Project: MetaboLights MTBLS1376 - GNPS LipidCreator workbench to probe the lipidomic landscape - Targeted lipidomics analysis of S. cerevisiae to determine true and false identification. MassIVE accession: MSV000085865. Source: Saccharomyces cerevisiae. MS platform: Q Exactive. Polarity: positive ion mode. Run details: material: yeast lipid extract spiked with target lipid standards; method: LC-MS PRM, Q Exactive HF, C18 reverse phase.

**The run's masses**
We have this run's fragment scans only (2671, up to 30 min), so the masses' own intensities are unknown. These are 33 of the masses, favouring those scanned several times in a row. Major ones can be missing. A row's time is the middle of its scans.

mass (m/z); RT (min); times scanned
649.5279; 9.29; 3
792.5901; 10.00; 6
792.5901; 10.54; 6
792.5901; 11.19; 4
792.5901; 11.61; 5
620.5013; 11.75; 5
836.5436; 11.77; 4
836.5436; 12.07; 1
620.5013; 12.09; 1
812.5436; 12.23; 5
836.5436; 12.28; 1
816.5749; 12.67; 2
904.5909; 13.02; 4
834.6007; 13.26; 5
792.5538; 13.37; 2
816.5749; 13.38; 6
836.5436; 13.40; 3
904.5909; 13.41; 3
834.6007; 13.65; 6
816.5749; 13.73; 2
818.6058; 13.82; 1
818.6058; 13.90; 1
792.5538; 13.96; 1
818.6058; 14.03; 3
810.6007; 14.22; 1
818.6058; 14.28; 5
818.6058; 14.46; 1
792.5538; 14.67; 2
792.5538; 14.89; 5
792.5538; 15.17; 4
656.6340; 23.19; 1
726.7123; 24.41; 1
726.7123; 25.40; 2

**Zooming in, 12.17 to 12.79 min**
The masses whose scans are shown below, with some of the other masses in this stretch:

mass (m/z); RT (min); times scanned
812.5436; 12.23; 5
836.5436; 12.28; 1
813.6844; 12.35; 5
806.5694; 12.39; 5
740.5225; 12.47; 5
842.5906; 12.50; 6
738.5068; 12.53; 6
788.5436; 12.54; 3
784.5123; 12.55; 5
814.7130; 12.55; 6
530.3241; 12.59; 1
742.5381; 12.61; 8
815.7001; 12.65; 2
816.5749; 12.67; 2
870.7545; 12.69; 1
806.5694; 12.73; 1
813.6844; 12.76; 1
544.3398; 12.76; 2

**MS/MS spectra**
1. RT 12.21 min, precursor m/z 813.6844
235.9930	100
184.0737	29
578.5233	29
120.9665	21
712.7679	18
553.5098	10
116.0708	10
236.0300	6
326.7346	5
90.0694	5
Ion formula probably C47H94N2O6P+. Much of the strong signal is not assigned to this ion.

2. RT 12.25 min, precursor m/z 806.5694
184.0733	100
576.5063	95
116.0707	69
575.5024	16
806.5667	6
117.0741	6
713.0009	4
Level 3: PC 38:6 | C46H80NO8P | [M+H]+.

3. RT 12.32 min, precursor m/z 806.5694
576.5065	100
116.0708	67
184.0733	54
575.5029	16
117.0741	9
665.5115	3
[M+H]+ of PC 38:6, C46H80NO8P (rule-based lipid annotation).

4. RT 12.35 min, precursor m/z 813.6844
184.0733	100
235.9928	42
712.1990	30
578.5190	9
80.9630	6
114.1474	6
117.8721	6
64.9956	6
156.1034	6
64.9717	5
[M+H]+ of SM 42:2;O2, C47H93N2O6P (rule-based lipid annotation).

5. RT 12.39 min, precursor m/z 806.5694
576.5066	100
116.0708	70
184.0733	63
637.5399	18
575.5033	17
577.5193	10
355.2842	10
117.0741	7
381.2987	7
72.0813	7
Level 3: PC 38:6 | C46H80NO8P | [M+H]+.

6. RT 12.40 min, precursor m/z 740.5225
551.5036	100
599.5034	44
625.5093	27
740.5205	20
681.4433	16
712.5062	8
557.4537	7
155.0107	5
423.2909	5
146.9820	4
Ion formula probably C41H75NO8P+. Likely class: Glycerophospholipids.

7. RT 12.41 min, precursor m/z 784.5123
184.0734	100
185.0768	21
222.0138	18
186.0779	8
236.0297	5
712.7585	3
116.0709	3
[M+H]+ of PS 36:4, C42H74NO10P.

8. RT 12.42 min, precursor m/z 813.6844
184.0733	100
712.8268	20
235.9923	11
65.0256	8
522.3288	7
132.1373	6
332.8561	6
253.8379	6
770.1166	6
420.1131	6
[M+H]+ of SM 42:2;O2, C47H93N2O6P (rule-based lipid annotation).

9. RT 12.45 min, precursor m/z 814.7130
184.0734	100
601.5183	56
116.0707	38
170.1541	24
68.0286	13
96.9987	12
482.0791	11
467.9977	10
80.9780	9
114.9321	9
Low-mass fragments fit 170.1541 C10H20NO+, 116.0707 C5H10NO2+.

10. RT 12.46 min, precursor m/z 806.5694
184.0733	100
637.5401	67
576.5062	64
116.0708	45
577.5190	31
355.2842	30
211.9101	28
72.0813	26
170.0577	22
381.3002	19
Fragments are those of a phosphatidylcholine. Mass fits PC 38:6, C46H80NO8P, as [M+H]+.

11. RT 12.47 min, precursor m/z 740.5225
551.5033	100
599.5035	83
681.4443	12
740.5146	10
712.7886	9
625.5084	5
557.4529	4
Ion formula probably C41H75NO8P+.

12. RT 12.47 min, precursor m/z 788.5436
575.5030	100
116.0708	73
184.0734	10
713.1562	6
Likely formula C42H78NO10P ([M+H]+, ion C42H79NO10P+).

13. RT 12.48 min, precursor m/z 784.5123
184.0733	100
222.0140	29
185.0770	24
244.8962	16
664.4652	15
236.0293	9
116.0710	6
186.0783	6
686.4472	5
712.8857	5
Likely the lipid PS 36:4 (C42H74NO10P, [M+H]+).

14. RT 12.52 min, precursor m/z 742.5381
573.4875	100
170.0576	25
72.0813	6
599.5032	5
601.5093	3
Likely formula C41H76NO8P ([M+H]+, ion C41H77NO8P+).
Chance of each structure for C41H76NO8P [M+H]+: 0.09 CCCCCC=CCC=CCC=CCCCCC(=O)OCC(COP(=O)(O)OCCN(C)C)OC(=O)CCCCCCCCCCCCCCC; 0.06 CCCCCC=CCC=CCCCCCCCC(=O)OC(COC(=O)CCCCCCCC=CCCCCCC)COP(=O)(O)OCCN(C)C; 0.03 CCCCC=CCCCCCCCC(=O)OC(COC(=O)CCCCCCCCCC=CCC=CCCCCC)COP(=O)(O)OCCN(C)C; 0.82 other

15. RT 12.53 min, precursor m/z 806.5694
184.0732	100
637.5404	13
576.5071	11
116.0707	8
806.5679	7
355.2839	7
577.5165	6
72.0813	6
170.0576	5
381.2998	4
PC 38:6, C46H80NO8P, [M+H]+; phosphatidylcholine by its class-specific fragments.

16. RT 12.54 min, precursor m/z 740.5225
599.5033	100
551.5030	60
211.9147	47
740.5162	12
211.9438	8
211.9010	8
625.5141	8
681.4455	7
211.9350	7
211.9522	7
phosphatidylethanolamine; PE 36:4; C41H74NO8P; [M+H]+.

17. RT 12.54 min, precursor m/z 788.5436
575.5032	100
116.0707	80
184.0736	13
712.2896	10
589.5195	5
Likely formula C42H78NO10P ([M+H]+, ion C42H79NO10P+).

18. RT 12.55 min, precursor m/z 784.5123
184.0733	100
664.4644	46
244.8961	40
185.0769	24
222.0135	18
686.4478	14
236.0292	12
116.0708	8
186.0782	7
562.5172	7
Likely the lipid PS 36:4 (C42H74NO10P, [M+H]+).

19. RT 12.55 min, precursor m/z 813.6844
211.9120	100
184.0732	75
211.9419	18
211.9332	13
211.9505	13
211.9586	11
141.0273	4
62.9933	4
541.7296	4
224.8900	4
Level 3: SM 42:2;O2 | C47H93N2O6P | [M+H]+.

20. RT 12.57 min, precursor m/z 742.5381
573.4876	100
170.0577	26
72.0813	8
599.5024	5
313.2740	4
Likely formula C41H76NO8P ([M+H]+, ion C41H77NO8P+).
Chance of each structure for C41H76NO8P [M+H]+: 0.09 CCCCCC=CCC=CCC=CCCCCC(=O)OCC(COP(=O)(O)OCCN(C)C)OC(=O)CCCCCCCCCCCCCCC; 0.06 CCCCCC=CCC=CCCCCCCCC(=O)OC(COC(=O)CCCCCCCC=CCCCCCC)COP(=O)(O)OCCN(C)C; 0.03 CCCCC=CCCCCCCCC(=O)OC(COC(=O)CCCCCCCCCC=CCC=CCCCCC)COP(=O)(O)OCCN(C)C; 0.82 other

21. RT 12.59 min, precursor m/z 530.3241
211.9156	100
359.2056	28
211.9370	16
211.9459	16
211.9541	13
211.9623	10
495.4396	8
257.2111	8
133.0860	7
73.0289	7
Low-mass fragments fit 133.0860 C6H13O3+, 73.0289 C3H5O2+.

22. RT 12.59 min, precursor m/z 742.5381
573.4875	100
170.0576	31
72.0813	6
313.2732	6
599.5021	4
Likely formula C41H76NO8P ([M+H]+, ion C41H77NO8P+). Likely class: Glycerophospholipids.
Chance of each structure for C41H76NO8P [M+H]+: 0.09 CCCCCC=CCC=CCC=CCCCCC(=O)OCC(COP(=O)(O)OCCN(C)C)OC(=O)CCCCCCCCCCCCCCC; 0.06 CCCCCC=CCC=CCCCCCCCC(=O)OC(COC(=O)CCCCCCCC=CCCCCCC)COP(=O)(O)OCCN(C)C; 0.03 CCCCC=CCCCCCCCC(=O)OC(COC(=O)CCCCCCCCCC=CCC=CCCCCC)COP(=O)(O)OCCN(C)C; 0.82 other

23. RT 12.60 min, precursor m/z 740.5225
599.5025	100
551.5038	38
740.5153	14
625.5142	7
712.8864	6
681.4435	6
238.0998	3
PE 36:4, C41H74NO8P, [M+H]+; phosphatidylethanolamine by its class-specific fragments.

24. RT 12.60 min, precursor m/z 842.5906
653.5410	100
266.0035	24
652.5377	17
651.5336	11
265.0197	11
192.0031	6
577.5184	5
Ion formula probably C46H85NO10P+. A better scan would help confirm this.

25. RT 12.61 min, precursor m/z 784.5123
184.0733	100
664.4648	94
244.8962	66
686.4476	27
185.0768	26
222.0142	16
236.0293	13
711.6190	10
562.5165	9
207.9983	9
Likely the lipid PS 36:4 (C42H74NO10P, [M+H]+).

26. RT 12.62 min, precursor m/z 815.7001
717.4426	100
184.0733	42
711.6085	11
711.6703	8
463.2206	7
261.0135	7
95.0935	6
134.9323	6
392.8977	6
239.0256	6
Ion formula probably C47H96N2O6P+. Much of the strong signal is not assigned to this ion.

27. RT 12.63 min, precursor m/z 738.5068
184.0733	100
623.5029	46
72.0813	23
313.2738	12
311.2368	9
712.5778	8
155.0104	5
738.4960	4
Ion formula probably C41H73NO8P+. Likely class: Glycerophospholipids.

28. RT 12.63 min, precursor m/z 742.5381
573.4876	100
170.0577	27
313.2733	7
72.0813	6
Likely formula C41H76NO8P ([M+H]+, ion C41H77NO8P+). Likely class: Glycerophospholipids.
Chance of each structure for C41H76NO8P [M+H]+: 0.09 CCCCCC=CCC=CCC=CCCCCC(=O)OCC(COP(=O)(O)OCCN(C)C)OC(=O)CCCCCCCCCCCCCCC; 0.06 CCCCCC=CCC=CCCCCCCCC(=O)OC(COC(=O)CCCCCCCC=CCCCCCC)COP(=O)(O)OCCN(C)C; 0.03 CCCCC=CCCCCCCCC(=O)OC(COC(=O)CCCCCCCCCC=CCC=CCCCCC)COP(=O)(O)OCCN(C)C; 0.82 other

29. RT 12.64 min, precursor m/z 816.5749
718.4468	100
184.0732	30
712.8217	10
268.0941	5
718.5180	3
Ion formula probably C44H83NO10P+. A better scan would help confirm this. Much of the strong signal is not assigned to this ion.

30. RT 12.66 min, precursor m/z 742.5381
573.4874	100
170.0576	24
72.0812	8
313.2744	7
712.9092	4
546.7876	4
Likely formula C41H76NO8P ([M+H]+, ion C41H77NO8P+).
Chance of each structure for C41H76NO8P [M+H]+: 0.09 CCCCCC=CCC=CCC=CCCCCC(=O)OCC(COP(=O)(O)OCCN(C)C)OC(=O)CCCCCCCCCCCCCCC; 0.06 CCCCCC=CCC=CCCCCCCCC(=O)OC(COC(=O)CCCCCCCC=CCCCCCC)COP(=O)(O)OCCN(C)C; 0.03 CCCCC=CCCCCCCCC(=O)OC(COC(=O)CCCCCCCCCC=CCC=CCCCCC)COP(=O)(O)OCCN(C)C; 0.82 other

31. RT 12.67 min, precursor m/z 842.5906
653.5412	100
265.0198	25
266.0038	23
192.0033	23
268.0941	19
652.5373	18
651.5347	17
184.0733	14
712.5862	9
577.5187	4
A weak lead: PC 38:4;O2, C46H84NO10P, [M+H]+. A better scan would help confirm this.

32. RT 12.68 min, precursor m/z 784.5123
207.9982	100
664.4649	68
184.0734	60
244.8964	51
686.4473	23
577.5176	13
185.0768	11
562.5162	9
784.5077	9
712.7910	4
Ion formula probably C40H76NNaO10P+.

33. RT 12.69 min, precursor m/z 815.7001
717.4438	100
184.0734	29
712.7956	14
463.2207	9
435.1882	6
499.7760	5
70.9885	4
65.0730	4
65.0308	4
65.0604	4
Ion formula probably C47H96N2O6P+. Much of the strong signal is not assigned to this ion.

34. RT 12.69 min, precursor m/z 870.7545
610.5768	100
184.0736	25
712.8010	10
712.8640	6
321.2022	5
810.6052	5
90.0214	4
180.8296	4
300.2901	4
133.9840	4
Ion formula probably C55H100NO6+.

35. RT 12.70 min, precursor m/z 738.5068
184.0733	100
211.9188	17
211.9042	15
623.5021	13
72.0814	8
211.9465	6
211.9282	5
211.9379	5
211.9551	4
Ion formula probably C41H73NO8P+.

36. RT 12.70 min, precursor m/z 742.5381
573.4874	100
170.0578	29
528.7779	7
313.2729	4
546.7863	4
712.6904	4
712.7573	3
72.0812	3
Likely formula C41H76NO8P ([M+H]+, ion C41H77NO8P+).
Chance of each structure for C41H76NO8P [M+H]+: 0.09 CCCCCC=CCC=CCC=CCCCCC(=O)OCC(COP(=O)(O)OCCN(C)C)OC(=O)CCCCCCCCCCCCCCC; 0.06 CCCCCC=CCC=CCCCCCCCC(=O)OC(COC(=O)CCCCCCCC=CCCCCCC)COP(=O)(O)OCCN(C)C; 0.03 CCCCC=CCCCCCCCC(=O)OC(COC(=O)CCCCCCCCCC=CCC=CCCCCC)COP(=O)(O)OCCN(C)C; 0.82 other

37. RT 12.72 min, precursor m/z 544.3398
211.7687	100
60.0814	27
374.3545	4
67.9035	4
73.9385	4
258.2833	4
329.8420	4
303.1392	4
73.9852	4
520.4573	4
Ion formula probably C28H51NO7P+.

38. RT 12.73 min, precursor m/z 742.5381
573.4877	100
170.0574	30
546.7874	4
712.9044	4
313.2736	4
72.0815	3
Likely formula C41H76NO8P ([M+H]+, ion C41H77NO8P+). A better scan would help confirm this.

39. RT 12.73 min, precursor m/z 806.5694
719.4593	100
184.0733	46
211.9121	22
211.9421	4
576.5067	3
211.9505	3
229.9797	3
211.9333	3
Ion formula probably C46H81NO8P+. A better scan would help confirm this.

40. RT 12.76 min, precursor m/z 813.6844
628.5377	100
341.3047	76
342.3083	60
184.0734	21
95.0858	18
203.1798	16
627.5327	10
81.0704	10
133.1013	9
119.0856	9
Composition C47H94N2O6P+; not identified further. A better scan would help confirm this.

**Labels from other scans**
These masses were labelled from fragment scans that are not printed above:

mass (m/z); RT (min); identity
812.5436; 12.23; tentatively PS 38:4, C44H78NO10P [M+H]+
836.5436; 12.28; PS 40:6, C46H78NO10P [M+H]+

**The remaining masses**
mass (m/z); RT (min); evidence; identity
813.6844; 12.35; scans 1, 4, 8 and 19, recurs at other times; SM 42:2;O2, C47H93N2O6P [M+H]+ (perhaps background, or a peak's tail)
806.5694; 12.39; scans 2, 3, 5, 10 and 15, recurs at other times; PC 38:6, C46H80NO8P [M+H]+ (perhaps background, or a peak's tail)
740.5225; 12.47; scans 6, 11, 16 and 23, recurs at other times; PE 36:4, C41H74NO8P [M+H]+ (perhaps background, or a peak's tail)
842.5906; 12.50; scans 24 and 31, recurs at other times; tentatively PC 38:4;O2, C46H84NO10P [M+H]+ (perhaps background, or a peak's tail)
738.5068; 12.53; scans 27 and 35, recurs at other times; tentatively C41H73NO8P+ (perhaps background, or a peak's tail)
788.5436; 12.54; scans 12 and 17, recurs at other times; probably C42H78NO10P [M+H]+ (perhaps background, or a peak's tail)
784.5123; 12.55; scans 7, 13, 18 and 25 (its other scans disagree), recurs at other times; PS 36:4, C42H74NO10P [M+H]+ (perhaps background, or a peak's tail)
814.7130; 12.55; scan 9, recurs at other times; unknown (perhaps background, or a peak's tail)
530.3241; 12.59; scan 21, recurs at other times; unknown (perhaps background, or a peak's tail)
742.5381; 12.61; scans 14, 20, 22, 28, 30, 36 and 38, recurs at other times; probably C41H76NO8P [M+H]+ (perhaps background, or a peak's tail)
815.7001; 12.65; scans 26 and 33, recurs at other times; tentatively C47H96N2O6P+ (the spectrum may be mixed) (perhaps background, or a peak's tail)
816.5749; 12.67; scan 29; tentatively C44H83NO10P+ (the spectrum may be mixed)
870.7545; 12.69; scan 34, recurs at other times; tentatively C55H100NO6+ (perhaps background, or a peak's tail)
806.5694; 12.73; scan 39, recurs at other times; tentatively C46H81NO8P+ (perhaps background, or a peak's tail)
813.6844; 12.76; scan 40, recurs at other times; probably C47H94N2O6P+ (perhaps background, or a peak's tail)
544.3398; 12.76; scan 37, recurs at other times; tentatively C28H51NO7P+ (perhaps background, or a peak's tail)